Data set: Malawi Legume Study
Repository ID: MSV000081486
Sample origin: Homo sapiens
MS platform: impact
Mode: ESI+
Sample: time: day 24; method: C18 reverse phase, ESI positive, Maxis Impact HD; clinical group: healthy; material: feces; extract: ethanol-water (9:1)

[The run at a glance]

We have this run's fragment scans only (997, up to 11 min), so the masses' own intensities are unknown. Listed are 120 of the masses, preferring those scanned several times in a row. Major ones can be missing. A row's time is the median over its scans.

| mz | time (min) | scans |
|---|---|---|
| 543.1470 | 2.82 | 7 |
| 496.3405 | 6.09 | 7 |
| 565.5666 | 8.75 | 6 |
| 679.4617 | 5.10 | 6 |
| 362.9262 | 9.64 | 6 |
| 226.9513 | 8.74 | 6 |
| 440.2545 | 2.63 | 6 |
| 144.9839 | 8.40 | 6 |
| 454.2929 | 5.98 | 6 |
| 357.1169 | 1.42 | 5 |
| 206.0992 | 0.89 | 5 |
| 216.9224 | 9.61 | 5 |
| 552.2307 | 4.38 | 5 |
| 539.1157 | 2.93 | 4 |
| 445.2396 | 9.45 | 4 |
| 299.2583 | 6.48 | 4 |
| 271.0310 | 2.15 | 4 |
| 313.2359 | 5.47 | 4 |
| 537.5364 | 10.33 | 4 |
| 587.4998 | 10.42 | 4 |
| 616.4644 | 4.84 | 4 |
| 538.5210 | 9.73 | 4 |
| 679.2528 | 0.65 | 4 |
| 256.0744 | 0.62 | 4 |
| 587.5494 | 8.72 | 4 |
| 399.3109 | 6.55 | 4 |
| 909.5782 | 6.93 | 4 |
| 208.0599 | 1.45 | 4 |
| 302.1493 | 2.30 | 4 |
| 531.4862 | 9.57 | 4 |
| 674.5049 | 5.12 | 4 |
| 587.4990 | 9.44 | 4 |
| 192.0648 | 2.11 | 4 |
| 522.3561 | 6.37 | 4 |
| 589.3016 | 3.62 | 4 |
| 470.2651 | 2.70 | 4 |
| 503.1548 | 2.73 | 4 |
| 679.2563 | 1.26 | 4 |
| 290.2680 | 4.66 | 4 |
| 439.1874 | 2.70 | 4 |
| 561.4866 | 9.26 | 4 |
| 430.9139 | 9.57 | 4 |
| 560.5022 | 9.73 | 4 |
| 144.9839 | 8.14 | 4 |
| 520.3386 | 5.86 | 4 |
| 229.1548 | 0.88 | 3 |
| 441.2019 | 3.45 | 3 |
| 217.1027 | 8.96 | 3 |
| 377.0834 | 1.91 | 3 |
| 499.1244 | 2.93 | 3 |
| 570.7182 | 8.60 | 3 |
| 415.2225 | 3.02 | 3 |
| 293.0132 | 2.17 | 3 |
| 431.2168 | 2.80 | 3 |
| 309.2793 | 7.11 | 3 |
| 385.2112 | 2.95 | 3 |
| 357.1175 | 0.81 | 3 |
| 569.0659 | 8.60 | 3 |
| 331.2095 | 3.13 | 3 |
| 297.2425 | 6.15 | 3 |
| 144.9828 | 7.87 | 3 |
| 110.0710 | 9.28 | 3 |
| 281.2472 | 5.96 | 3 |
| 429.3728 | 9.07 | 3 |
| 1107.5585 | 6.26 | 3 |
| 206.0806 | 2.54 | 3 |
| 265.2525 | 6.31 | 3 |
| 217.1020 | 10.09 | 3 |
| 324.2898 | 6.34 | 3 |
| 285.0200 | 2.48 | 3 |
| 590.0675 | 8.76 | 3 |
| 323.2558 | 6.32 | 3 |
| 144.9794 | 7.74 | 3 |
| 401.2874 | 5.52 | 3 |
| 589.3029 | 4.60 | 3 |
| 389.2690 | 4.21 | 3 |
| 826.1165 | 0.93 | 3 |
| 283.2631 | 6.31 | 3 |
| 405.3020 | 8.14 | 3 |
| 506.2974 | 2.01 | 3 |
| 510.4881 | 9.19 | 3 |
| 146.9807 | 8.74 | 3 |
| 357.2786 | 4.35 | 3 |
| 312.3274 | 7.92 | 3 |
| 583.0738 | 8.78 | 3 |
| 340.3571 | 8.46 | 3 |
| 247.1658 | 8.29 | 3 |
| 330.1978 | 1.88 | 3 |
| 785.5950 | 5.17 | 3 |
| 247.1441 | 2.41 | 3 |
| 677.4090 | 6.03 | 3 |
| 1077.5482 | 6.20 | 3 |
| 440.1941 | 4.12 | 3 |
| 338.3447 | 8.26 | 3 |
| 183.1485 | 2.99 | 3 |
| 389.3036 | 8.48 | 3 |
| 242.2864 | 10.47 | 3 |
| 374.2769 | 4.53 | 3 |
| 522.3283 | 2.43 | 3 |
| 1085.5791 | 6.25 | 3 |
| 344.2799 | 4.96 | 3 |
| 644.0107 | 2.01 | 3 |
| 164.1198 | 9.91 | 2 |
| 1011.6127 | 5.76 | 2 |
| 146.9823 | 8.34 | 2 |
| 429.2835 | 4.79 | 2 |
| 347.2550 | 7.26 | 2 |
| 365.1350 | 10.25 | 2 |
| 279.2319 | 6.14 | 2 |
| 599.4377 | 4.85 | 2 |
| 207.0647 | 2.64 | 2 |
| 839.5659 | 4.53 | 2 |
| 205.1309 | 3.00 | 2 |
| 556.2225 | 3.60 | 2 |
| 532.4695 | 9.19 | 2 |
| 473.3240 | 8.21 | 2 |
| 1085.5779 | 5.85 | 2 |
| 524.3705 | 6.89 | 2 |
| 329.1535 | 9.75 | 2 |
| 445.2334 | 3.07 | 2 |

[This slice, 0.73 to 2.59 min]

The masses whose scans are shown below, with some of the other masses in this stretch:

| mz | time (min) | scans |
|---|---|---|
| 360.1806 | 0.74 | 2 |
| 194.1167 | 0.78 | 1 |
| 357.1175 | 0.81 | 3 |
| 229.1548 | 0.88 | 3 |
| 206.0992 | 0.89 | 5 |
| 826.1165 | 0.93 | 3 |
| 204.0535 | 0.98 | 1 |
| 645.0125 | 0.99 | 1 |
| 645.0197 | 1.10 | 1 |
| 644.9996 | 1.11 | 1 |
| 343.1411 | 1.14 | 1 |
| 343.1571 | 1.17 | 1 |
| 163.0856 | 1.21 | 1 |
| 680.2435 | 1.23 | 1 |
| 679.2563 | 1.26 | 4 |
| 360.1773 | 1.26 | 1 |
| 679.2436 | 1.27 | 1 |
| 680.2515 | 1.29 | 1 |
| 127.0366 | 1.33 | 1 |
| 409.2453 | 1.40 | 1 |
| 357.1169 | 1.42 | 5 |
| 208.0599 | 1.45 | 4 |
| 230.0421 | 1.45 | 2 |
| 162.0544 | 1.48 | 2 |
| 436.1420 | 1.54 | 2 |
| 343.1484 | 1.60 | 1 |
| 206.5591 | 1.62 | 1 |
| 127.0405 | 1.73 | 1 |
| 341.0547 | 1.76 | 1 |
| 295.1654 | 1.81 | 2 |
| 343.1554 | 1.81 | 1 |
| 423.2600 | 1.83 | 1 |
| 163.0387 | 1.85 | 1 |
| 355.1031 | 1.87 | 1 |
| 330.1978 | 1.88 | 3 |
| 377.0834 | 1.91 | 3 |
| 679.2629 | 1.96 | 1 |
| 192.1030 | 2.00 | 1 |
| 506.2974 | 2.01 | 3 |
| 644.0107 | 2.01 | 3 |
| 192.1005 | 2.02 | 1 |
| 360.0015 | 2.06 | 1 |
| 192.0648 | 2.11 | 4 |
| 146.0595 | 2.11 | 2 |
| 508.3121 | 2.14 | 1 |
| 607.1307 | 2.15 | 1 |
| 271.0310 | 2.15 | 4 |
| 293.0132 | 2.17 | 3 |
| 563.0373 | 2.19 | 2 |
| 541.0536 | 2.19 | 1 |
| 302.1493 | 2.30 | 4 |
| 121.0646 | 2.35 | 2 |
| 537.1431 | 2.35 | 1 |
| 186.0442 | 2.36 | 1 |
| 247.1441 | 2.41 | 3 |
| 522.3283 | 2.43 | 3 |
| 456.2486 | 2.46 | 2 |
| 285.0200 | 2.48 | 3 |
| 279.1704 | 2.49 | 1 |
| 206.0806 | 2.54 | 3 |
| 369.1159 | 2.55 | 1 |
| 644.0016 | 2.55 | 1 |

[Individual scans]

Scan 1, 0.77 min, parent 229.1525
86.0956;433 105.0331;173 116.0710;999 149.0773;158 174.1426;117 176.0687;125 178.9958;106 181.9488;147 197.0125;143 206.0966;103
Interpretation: Fragments with one fitting formula: 86.0956 C5H12N+. Often a marker: 86.0956 (leucine or isoleucine immonium); isomers are possible. Formula: undetermined. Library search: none.

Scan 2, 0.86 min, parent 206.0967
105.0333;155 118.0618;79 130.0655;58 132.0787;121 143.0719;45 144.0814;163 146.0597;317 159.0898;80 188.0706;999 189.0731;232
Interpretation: Formula: undetermined. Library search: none.

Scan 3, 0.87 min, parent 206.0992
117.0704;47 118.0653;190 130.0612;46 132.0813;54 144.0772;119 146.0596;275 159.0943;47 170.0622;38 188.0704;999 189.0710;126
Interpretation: Fragments with one fitting formula: 132.0813 C9H10N+, 118.0653 C8H8N+. Formula: undetermined. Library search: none.

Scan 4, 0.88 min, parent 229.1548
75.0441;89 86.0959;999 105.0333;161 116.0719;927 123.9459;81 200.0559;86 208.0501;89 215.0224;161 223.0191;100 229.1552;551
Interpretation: Likely formula C11H20N2O3 ([M+H]+, ion C11H21N2O3+). Likely class: Carboxylic acids and derivatives.
Possible structures for C11H20N2O3 [M+H]+ (probability):
Leucylproline, CC(C)CC(N)C(=O)N1CCCC1C(=O)O: 0.13
H-Ile-Pro-OH, CCC(C)C(N)C(=O)N1CCCC1C(=O)O: 0.11
other: 0.76
Annotated peaks:
75.0441 C3H7O2+ (C8H14N2O lost)
86.0959 C5H12N+ (C6H9NO3 lost)
105.0333 C7H5O+
116.0719 C5H10NO2+ (C6H11NO lost)
229.1552 C11H21N2O3+ precursor

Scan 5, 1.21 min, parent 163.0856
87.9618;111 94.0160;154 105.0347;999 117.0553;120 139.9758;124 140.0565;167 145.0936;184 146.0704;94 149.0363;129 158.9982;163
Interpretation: Fragments with one fitting formula: 117.0553 C5H9O3+. Candidate ion formulas, none certain: C9H11N2O+ 0.23. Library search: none.

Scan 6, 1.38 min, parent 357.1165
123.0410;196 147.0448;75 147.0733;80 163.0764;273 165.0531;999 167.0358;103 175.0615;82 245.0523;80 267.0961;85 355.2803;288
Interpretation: Ion formula probably C16H21O9+. A better scan would help confirm this.

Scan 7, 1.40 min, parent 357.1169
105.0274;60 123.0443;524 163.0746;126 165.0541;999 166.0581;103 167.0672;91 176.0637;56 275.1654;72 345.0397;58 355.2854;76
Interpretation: Likely formula C16H20O9 ([M+H]+, ion C16H21O9+). A better scan would help confirm this.
Possible structures for C16H20O9 [M+H]+ (probability):
O=C(CCc1ccc(O)c(O)c1)OC1CC(O)(C(=O)O)CC(O)C1O: 0.12
other: 0.88
Annotated peaks:
123.0443 C7H7O2+
163.0746 C10H11O2+ (C6H10O7 lost)
165.0541 C9H9O3+ (C7H12O6 lost)

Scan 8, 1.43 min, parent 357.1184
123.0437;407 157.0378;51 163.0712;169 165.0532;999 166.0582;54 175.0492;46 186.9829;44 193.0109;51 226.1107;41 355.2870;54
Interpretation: Ion formula C16H21O9+; adduct and structure open. A better scan would help confirm this.

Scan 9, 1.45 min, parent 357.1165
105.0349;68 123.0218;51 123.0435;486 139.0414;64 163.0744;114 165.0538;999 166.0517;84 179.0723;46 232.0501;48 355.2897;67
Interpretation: Ion formula probably C16H21O9+.
Possible structures for C16H20O9 [M+H]+ (probability):
O=C(CCc1ccc(O)c(O)c1)OC1CC(O)(C(=O)O)CC(O)C1O: 0.14
other: 0.86
Annotated peaks:
123.0435 C7H7O2+
163.0744 C10H11O2+ (C6H10O7 lost)
165.0538 C9H9O3+ (C7H12O6 lost)

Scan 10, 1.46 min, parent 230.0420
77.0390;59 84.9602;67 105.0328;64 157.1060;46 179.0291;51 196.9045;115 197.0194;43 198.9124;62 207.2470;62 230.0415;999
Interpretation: Ion formula probably C10H9NNaO4+. Another ion of the same compound would help confirm this.

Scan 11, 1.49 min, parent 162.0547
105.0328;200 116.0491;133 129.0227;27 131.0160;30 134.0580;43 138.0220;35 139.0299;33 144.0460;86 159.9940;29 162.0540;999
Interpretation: Likely formula C9H7NO2 ([M+H]+, ion C9H8NO2+). A better scan would help confirm this.
Possible structures for C9H7NO2 [M+H]+ (probability):
quinoline-2,6-diol, Oc1ccc2nc(O)ccc2c1: 0.20
Quinoline-4,8-diol, Oc1ccnc2c(O)cccc12: 0.08
2,8-Quinolinediol, O=c1ccc2cccc(O)c2[nH]1: 0.07
other: 0.65
Annotated peaks:
105.0328 C7H5O+ (C2H3NO lost)
116.0491 C8H6N+ (CH2O2 lost)
162.0540 C9H8NO2+ precursor

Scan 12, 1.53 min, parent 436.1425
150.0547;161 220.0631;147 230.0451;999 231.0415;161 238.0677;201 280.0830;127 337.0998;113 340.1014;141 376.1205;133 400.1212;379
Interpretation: Mass differences fit 2 H2O to 400.1212, C2H4O2 to 376.1205. Candidate ion formulas, none certain: C21H26NO7S+ 0.33. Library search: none.

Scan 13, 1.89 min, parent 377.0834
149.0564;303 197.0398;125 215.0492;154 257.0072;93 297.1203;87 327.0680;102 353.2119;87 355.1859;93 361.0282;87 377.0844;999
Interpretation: Ion formula probably C16H18NaO9+. A better scan would help confirm this.

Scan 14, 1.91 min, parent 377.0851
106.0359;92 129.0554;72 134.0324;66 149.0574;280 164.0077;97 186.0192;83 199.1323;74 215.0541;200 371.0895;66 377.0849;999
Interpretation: Likely formula C16H18O9 ([M+Na]+, ion C16H18NaO9+). A better scan would help confirm this.
Possible structures for C16H18O9 [M+Na]+ (probability):
Chlorogenic Acid, O=C(C=Cc1ccc(O)c(O)c1)OC1CC(O)(C(=O)O)CC(O)C1O: 0.16
other: 0.84
Annotated peaks:
129.0554 C6H9O3+
149.0574 C7H10NaO2+
377.0849 C16H18NaO9+ precursor

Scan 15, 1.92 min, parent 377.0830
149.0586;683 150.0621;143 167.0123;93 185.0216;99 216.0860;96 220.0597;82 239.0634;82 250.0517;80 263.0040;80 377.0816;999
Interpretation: Ion formula probably C16H18NaO9+. A better scan would help confirm this.

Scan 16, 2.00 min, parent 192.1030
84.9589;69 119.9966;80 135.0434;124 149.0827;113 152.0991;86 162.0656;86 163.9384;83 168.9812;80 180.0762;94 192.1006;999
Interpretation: Ion formula probably C11H14NO2+. A better scan would help confirm this.

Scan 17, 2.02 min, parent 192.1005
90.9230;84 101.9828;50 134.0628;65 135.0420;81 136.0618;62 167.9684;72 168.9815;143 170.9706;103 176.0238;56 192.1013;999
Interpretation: Ion formula probably C11H14NO2+. A better scan would help confirm this.

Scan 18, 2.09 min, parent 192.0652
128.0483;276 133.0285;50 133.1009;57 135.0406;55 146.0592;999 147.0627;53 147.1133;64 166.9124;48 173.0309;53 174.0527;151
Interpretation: Tentatively (2-oxo-2,3-dihydro-1H-indol-3-yl)acetic acid, O=C(O)CC1C(O)=Nc2ccccc21 (C10H9NO3, [M+H]+). A better scan would help confirm this.
Possible structures for C10H9NO3 [M+H]+ (probability):
(2-oxo-2,3-dihydro-1H-indol-3-yl)acetic acid, O=C(O)CC1C(O)=Nc2ccccc21: 0.55
5-hydroxyindole-3-acetic acid, O=C(O)Cc1c[nH]c2ccc(O)cc12: 0.04
other: 0.41
Annotated peaks:
128.0483 C9H6N+ (CH2O2 + H2O lost)
133.0285 C8H5O2+ (C2H5NO lost)
146.0592 C9H8NO+ (CH2O2 lost)

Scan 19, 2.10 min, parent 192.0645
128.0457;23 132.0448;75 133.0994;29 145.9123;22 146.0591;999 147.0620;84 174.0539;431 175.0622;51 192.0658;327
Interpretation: [M+H]+ of C10H9NO3, probably (2-oxo-2,3-dihydro-1H-indol-3-yl)acetic acid, O=C(O)CC1C(O)=Nc2ccccc21. Likely class: Indoles and derivatives.
Possible structures for C10H9NO3 [M+H]+ (probability):
(2-oxo-2,3-dihydro-1H-indol-3-yl)acetic acid, O=C(O)CC1C(O)=Nc2ccccc21: 0.78
4-hydroxy-1,2-dihydroquinoline-2-carboxylic acid, O=C(O)C1C=C(O)c2ccccc2N1: 0.03
other: 0.19
Annotated peaks:
132.0448 C8H6NO+ (C2H4O2 lost)
146.0591 C9H8NO+ (CH2O2 lost)
174.0539 C10H8NO2+ (H2O lost)
192.0658 C10H10NO3+ precursor

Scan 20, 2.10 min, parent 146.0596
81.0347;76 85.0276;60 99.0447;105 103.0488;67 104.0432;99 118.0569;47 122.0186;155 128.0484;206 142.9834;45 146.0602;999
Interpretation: Ion formula probably C9H8NO+. Possibly formed in the source.

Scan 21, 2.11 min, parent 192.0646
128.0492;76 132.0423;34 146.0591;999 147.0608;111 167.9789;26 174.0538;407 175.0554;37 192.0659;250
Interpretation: [M+H]+ of C10H9NO3, probably (2-oxo-2,3-dihydro-1H-indol-3-yl)acetic acid, O=C(O)CC1C(O)=Nc2ccccc21. Likely class: Indoles and derivatives.
Possible structures for C10H9NO3 [M+H]+ (probability):
(2-oxo-2,3-dihydro-1H-indol-3-yl)acetic acid, O=C(O)CC1C(O)=Nc2ccccc21: 0.78
4-hydroxy-1,2-dihydroquinoline-2-carboxylic acid, O=C(O)C1C=C(O)c2ccccc2N1: 0.03
other: 0.19
Annotated peaks:
128.0492 C9H6N+ (CH2O2 + H2O lost)
146.0591 C9H8NO+ (CH2O2 lost)
174.0538 C10H8NO2+ (H2O lost)
192.0659 C10H10NO3+ precursor

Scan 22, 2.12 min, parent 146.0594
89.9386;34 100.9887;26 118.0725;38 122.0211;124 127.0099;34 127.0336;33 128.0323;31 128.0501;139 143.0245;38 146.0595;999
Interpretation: Ion formula probably C9H8NO+. Possibly formed in the source.

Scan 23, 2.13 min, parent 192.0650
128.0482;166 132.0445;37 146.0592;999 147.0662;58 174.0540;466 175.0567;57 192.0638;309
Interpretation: [M+H]+ of C10H9NO3, probably (2-oxo-2,3-dihydro-1H-indol-3-yl)acetic acid, O=C(O)CC1C(O)=Nc2ccccc21. Likely class: Indoles and derivatives.
Possible structures for C10H9NO3 [M+H]+ (probability):
(2-oxo-2,3-dihydro-1H-indol-3-yl)acetic acid, O=C(O)CC1C(O)=Nc2ccccc21: 0.78
4-hydroxy-1,2-dihydroquinoline-2-carboxylic acid, O=C(O)C1C=C(O)c2ccccc2N1: 0.03
other: 0.19
Annotated peaks:
146.0592 C9H8NO+ (CH2O2 lost)
174.0540 C10H8NO2+ (H2O lost)
192.0638 C10H10NO3+ precursor

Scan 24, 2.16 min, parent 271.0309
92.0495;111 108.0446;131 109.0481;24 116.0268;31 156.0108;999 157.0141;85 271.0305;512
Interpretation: Neutral formula C9H10N4O2S2 ([M+H]+); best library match sulfamethizole, SMILES Cc1nnc(NS(=O)(=O)c2ccc(N)cc2)s1. Compound class: Benzene and substituted derivatives.
Annotated peaks:
92.0495 C6H6N+ (C3H5N3O2S2 lost)
108.0446 C6H6NO+ (C3H5N3OS2 lost)
116.0268 C3H6N3S+ (C6H5NO2S lost)
156.0108 C6H6NO2S+ (C3H5N3S lost)
271.0305 C9H11N4O2S2+ precursor

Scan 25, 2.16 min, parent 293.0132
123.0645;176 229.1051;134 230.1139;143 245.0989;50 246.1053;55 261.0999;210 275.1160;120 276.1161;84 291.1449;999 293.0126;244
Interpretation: Appears at about the same time as scan 24, and together they fit one molecule, C9H10N4O2S2, as [M+H]+ there and [M+Na]+ here. So this ion is probably C9H10N4NaO2S2+.

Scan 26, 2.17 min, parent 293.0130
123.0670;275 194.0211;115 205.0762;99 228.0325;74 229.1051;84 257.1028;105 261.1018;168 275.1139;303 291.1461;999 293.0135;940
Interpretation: Elutes with scan 24, and the two masses fit one molecule, C9H10N4O2S2, as [M+H]+ there and [M+Na]+ here. That would make the ion C9H10N4NaO2S2+.

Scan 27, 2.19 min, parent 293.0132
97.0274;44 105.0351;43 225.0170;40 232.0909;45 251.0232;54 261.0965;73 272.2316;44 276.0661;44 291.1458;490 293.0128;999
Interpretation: Elutes with scan 24, and together they fit one molecule, C9H10N4O2S2, as [M+H]+ there and [M+Na]+ here. So this ion is probably C9H10N4NaO2S2+.

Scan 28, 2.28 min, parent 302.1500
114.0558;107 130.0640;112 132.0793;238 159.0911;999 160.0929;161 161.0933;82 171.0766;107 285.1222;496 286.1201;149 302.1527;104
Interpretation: Likely trp-pro, NC(Cc1c[nH]c2ccccc12)C(=O)N1CCCC1C(=O)O or a close isomer (C16H19N3O3, [M+H]+). Likely class: Carboxylic acids and derivatives.
Annotated peaks:
114.0558 C5H8NO2+ (C11H12N2O lost)
130.0640 C9H8N+ (C7H12N2O3 lost)
159.0911 C10H11N2+ (C6H9NO3 lost)
171.0766 C7H11N2O3+ (C9H9N lost)
285.1222 C16H17N2O3+ (NH3 lost)
286.1201 C15H16N3O3+ (CH4 lost)
302.1527 C16H20N3O3+ precursor

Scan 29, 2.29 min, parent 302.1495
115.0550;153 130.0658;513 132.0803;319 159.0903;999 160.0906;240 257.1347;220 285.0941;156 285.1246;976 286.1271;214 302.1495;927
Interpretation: Likely formula C16H19N3O3 ([M+H]+, ion C16H20N3O3+). Likely class: Carboxylic acids and derivatives.
Possible structures for C16H19N3O3 [M+H]+ (probability):
trp-pro, NC(Cc1c[nH]c2ccccc12)C(=O)N1CCCC1C(=O)O: 0.21
other: 0.79
Annotated peaks:
115.0550 C9H7+ (C7H13N3O3 lost)
130.0658 C9H8N+ (C7H12N2O3 lost)
132.0803 C9H10N+ (C7H10N2O3 lost)
285.1246 C16H17N2O3+ (NH3 lost)
302.1495 C16H20N3O3+ precursor

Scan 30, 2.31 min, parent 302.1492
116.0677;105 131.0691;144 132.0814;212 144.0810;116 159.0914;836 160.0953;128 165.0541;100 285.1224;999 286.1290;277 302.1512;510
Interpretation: Likely trp-pro, NC(Cc1c[nH]c2ccccc12)C(=O)N1CCCC1C(=O)O or a close isomer (C16H19N3O3, [M+H]+). Likely class: Carboxylic acids and derivatives.
Annotated peaks:
132.0814 C9H10N+ (C7H10N2O3 lost)
144.0810 C10H10N+ (C6H10N2O3 lost)
159.0914 C10H11N2+ (C6H9NO3 lost)
165.0541 C9H9O3+ (C7H11N3 lost)
285.1224 C16H17N2O3+ (NH3 lost)
302.1512 C16H20N3O3+ precursor

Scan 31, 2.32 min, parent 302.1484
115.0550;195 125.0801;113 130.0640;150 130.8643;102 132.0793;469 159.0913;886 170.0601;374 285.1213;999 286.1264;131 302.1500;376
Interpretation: Likely trp-pro, NC(Cc1c[nH]c2ccccc12)C(=O)N1CCCC1C(=O)O or a close isomer (C16H19N3O3, [M+H]+). Likely class: Carboxylic acids and derivatives.
Possible structures for C16H19N3O3 [M+H]+ (probability):
trp-pro, NC(Cc1c[nH]c2ccccc12)C(=O)N1CCCC1C(=O)O: 0.45
other: 0.55
Annotated peaks:
115.0550 C9H7+ (C7H13N3O3 lost)
130.0640 C9H8N+ (C7H12N2O3 lost)
159.0913 C10H11N2+ (C6H9NO3 lost)
170.0601 C11H8NO+ (C5H12N2O2 lost)
285.1213 C16H17N2O3+ (NH3 lost)
302.1500 C16H20N3O3+ precursor

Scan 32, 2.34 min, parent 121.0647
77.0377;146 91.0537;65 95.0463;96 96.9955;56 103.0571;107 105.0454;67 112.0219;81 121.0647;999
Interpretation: Ion formula probably C8H9O+. A better scan would help confirm this.

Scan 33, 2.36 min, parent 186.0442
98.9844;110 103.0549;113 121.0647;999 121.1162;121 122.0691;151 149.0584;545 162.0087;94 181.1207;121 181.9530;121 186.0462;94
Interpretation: Formula: undetermined. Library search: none.

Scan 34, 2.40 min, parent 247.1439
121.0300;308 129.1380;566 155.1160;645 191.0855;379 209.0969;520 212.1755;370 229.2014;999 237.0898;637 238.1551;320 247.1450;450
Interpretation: Ion formula probably C14H19N2O2+. A better scan would help confirm this. Some main peaks are unassigned, so the spectrum may be mixed.

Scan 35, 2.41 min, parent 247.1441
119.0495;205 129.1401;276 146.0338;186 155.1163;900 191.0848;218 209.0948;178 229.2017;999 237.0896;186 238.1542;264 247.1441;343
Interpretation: Ion formula probably C14H19N2O2+. A better scan would help confirm this. Some main peaks are unassigned, so the spectrum may be mixed.

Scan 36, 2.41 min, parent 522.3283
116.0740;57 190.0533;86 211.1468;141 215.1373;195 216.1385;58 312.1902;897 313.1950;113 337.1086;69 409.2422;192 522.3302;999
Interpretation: Likely formula C26H43N5O6 ([M+H]+, ion C26H44N5O6+). Likely class: Polypeptides. A better scan would help confirm this.
Possible structures for C26H43N5O6 [M+H]+ (probability):
CCC(C)C(N)C(=O)N1CCCC1C(=O)N1CCCC1C(=O)N1CCCC1C(=O)NC(C(=O)O)C(C)C (in silico): 0.08
CC(C)CC(N)C(=O)N1CCCC1C(=O)N1CCCC1C(=O)N1CCCC1C(=O)NC(C(=O)O)C(C)C (in silico): 0.07
other: 0.85
Annotated peaks:
211.1468 C16H19+
409.2422 C20H33N4O5+ (C6H11NO lost)
522.3302 C26H44N5O6+ precursor

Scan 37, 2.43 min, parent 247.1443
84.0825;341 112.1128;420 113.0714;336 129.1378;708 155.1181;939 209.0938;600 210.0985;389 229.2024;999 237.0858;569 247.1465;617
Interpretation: Fragments with one fitting formula: 113.0714 C5H9N2O+, 112.1128 C7H14N+. Formula: undetermined. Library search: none.

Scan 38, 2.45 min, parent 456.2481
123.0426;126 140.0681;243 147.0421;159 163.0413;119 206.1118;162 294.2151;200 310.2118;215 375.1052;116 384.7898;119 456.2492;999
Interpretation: Ion formula probably C25H34N3O5+. A better scan would help confirm this.

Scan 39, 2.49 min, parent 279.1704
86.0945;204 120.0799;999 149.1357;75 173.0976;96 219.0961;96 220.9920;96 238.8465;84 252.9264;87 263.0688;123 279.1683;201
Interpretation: Ion formula probably C15H23N2O3+. Likely class: Carboxylic acids and derivatives.
Annotated peaks:
120.0799 C8H10N+ (C7H13NO3 lost)
279.1683 C15H23N2O3+ precursor

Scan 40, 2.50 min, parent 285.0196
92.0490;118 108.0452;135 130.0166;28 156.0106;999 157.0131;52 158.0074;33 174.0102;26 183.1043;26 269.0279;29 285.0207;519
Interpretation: [M+H]+ of C10H9ClN4O2S, probably Sulfachloropyridazine, Nc1ccc(S(=O)(=O)Nc2ccc(Cl)nn2)cc1. Likely class: Benzene and substituted derivatives.
Possible structures for C10H9ClN4O2S [M+H]+ (probability):
Sulfachloropyridazine, Nc1ccc(S(=O)(=O)Nc2ccc(Cl)nn2)cc1: 0.88
Sulfaclozine, Nc1ccc(S(=O)(=O)Nc2cncc(Cl)n2)cc1: 0.04
other: 0.08
Annotated peaks:
92.0490 C6H6N+ (C4H4ClN3O2S lost)
108.0452 C6H6NO+ (C4H4ClN3OS lost)
156.0106 C6H6NO2S+ (C4H4ClN3 lost)
285.0207 C10H10ClN4O2S+ precursor

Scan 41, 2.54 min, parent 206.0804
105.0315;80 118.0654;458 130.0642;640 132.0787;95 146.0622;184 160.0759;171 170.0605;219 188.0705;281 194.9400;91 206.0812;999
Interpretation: [M+H]+ of C11H11NO3, probably Indolelactic acid, O=C(O)C(O)Cc1c[nH]c2ccccc12. Likely class: Indoles and derivatives.
Possible structures for C11H11NO3 [M+H]+ (probability):
Indolelactic acid, O=C(O)C(O)Cc1c[nH]c2ccccc12: 0.85
other: 0.15
Annotated peaks:
118.0654 C8H8N+ (C3H4O3 lost)
130.0642 C9H8N+ indolylmethyl (quinolinium)
160.0759 C10H10NO+ (CH2O2 lost)
170.0605 C11H8NO+ (2 H2O lost)
188.0705 C11H10NO2+ (H2O lost)
206.0812 C11H12NO3+ precursor

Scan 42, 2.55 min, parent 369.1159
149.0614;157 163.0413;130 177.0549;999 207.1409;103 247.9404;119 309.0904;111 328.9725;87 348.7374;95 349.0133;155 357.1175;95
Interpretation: [M+H]+ of C17H20O9; a weak lead is 3-O-Feruloylquinic acid, COc1cc(C=CC(=O)OC2CC(O)(C(=O)O)CC(O)C2O)ccc1O or something close to it. A better scan would help confirm this.
Possible structures for C17H20O9 [M+H]+ (probability):
3-O-Feruloylquinic acid, COc1cc(C=CC(=O)OC2CC(O)(C(=O)O)CC(O)C2O)ccc1O: 0.23
Methyl chlorogenate, COC(=O)C1(O)CC(O)C(O)C(OC(=O)C=Cc2ccc(O)c(O)c2)C1: 0.20
4-Feruloylquinic acid, COc1cc(C=CC(=O)OC2C(O)CC(O)(C(=O)O)CC2O)ccc1O: 0.12
other: 0.45
Annotated peaks:
177.0549 C10H9O3+ (C7H12O6 lost)

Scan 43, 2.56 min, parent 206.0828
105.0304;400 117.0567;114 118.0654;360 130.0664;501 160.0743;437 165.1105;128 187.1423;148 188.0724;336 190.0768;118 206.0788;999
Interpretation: Mass differences fit H2O to 188.0724. Fragments with one fitting formula: 130.0664 C9H8N+, 118.0654 C8H8N+. Often a marker: 130.0664 (indole methylene); isomers are possible. Formula: undetermined. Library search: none.

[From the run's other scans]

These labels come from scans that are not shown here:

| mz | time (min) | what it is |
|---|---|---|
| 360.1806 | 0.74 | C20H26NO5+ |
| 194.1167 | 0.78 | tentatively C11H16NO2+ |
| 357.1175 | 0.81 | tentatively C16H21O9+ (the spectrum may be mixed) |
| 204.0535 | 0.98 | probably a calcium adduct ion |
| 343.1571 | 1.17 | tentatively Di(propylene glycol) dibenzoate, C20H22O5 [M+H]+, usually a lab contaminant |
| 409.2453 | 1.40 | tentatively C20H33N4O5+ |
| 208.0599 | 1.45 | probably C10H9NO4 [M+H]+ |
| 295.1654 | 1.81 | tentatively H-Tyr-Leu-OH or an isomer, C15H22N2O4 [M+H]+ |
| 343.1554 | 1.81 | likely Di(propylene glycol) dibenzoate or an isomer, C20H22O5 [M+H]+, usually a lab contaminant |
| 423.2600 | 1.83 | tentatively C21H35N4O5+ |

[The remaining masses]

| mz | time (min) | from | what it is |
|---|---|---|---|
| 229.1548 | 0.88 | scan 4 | probably C11H20N2O3 [M+H]+ |
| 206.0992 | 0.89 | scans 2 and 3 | no label |
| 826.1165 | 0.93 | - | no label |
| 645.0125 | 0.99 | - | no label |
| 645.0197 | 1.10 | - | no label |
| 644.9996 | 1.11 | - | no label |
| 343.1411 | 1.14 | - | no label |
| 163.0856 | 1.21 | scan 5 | no label |
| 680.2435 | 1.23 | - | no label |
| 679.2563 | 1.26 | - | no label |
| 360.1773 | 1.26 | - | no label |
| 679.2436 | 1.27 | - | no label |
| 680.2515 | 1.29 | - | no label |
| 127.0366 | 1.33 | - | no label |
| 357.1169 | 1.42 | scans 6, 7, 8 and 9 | probably C16H20O9 [M+H]+ |
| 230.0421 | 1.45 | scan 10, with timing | probably [M+Na]+ of the molecule that gives 208.0599 (C10H9NO4) |
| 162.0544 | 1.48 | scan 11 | probably C9H7NO2 [M+H]+ |
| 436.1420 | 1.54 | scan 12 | no label |
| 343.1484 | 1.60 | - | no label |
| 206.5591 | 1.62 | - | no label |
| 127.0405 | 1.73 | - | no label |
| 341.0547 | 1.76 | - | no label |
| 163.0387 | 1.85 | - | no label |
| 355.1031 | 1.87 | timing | probably [M+H]+ of the molecule that gives 377.0834 (C16H18O9) |
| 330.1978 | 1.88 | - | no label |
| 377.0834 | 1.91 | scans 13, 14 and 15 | probably C16H18O9 [M+Na]+ |
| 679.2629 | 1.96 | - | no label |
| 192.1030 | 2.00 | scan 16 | tentatively C11H14NO2+ |
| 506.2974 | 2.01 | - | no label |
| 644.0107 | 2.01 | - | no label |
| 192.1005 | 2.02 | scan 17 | tentatively C11H14NO2+ |
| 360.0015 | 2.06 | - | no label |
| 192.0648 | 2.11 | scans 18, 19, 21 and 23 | likely (2-oxo-2,3-dihydro-1H-indol-3-yl)acetic acid, C10H9NO3 [M+H]+ |
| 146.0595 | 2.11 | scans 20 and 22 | tentatively C9H8NO+ |
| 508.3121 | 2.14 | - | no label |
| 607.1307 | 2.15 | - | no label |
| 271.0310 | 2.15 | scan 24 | putatively sulfamethizole, C9H10N4O2S2 [M+H]+, often an added standard |
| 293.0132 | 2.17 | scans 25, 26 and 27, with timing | probably [M+Na]+ of the molecule that gives 271.0310 (putatively sulfamethizole), often an added standard |
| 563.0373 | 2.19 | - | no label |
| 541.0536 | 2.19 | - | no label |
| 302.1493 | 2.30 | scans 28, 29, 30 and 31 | likely trp-pro or an isomer, C16H19N3O3 [M+H]+ |
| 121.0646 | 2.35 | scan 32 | tentatively C8H9O+ |
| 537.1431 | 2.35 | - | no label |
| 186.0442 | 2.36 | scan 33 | no label |
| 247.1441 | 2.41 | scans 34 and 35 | tentatively C14H19N2O2+ (the spectrum may be mixed) |
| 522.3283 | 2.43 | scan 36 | probably C26H43N5O6 [M+H]+ |
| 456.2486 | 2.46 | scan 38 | tentatively C25H34N3O5+ |
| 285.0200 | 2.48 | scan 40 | likely Sulfachloropyridazine, C10H9ClN4O2S [M+H]+, often an added standard |
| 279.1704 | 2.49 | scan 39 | tentatively C15H23N2O3+ |
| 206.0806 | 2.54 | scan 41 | likely Indolelactic acid, C11H11NO3 [M+H]+ |
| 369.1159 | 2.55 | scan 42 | tentatively 3-O-Feruloylquinic acid or an isomer, C17H20O9 [M+H]+ |
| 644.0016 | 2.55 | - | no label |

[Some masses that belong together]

- At 1.45 min, 2 masses probably come from one molecule, C10H9NO4: 208.0599 [M+H]+ and 230.0421 [M+Na]+.
- At 1.91 min, 2 masses probably come from one molecule, C16H18O9: 377.0834 [M+Na]+ and 355.1031 [M+H]+.
- At 2.15 min, 2 masses probably come from one molecule, putatively sulfamethizole (C9H10N4O2S2), often an added standard: 271.0310 [M+H]+ and 293.0132 [M+Na]+.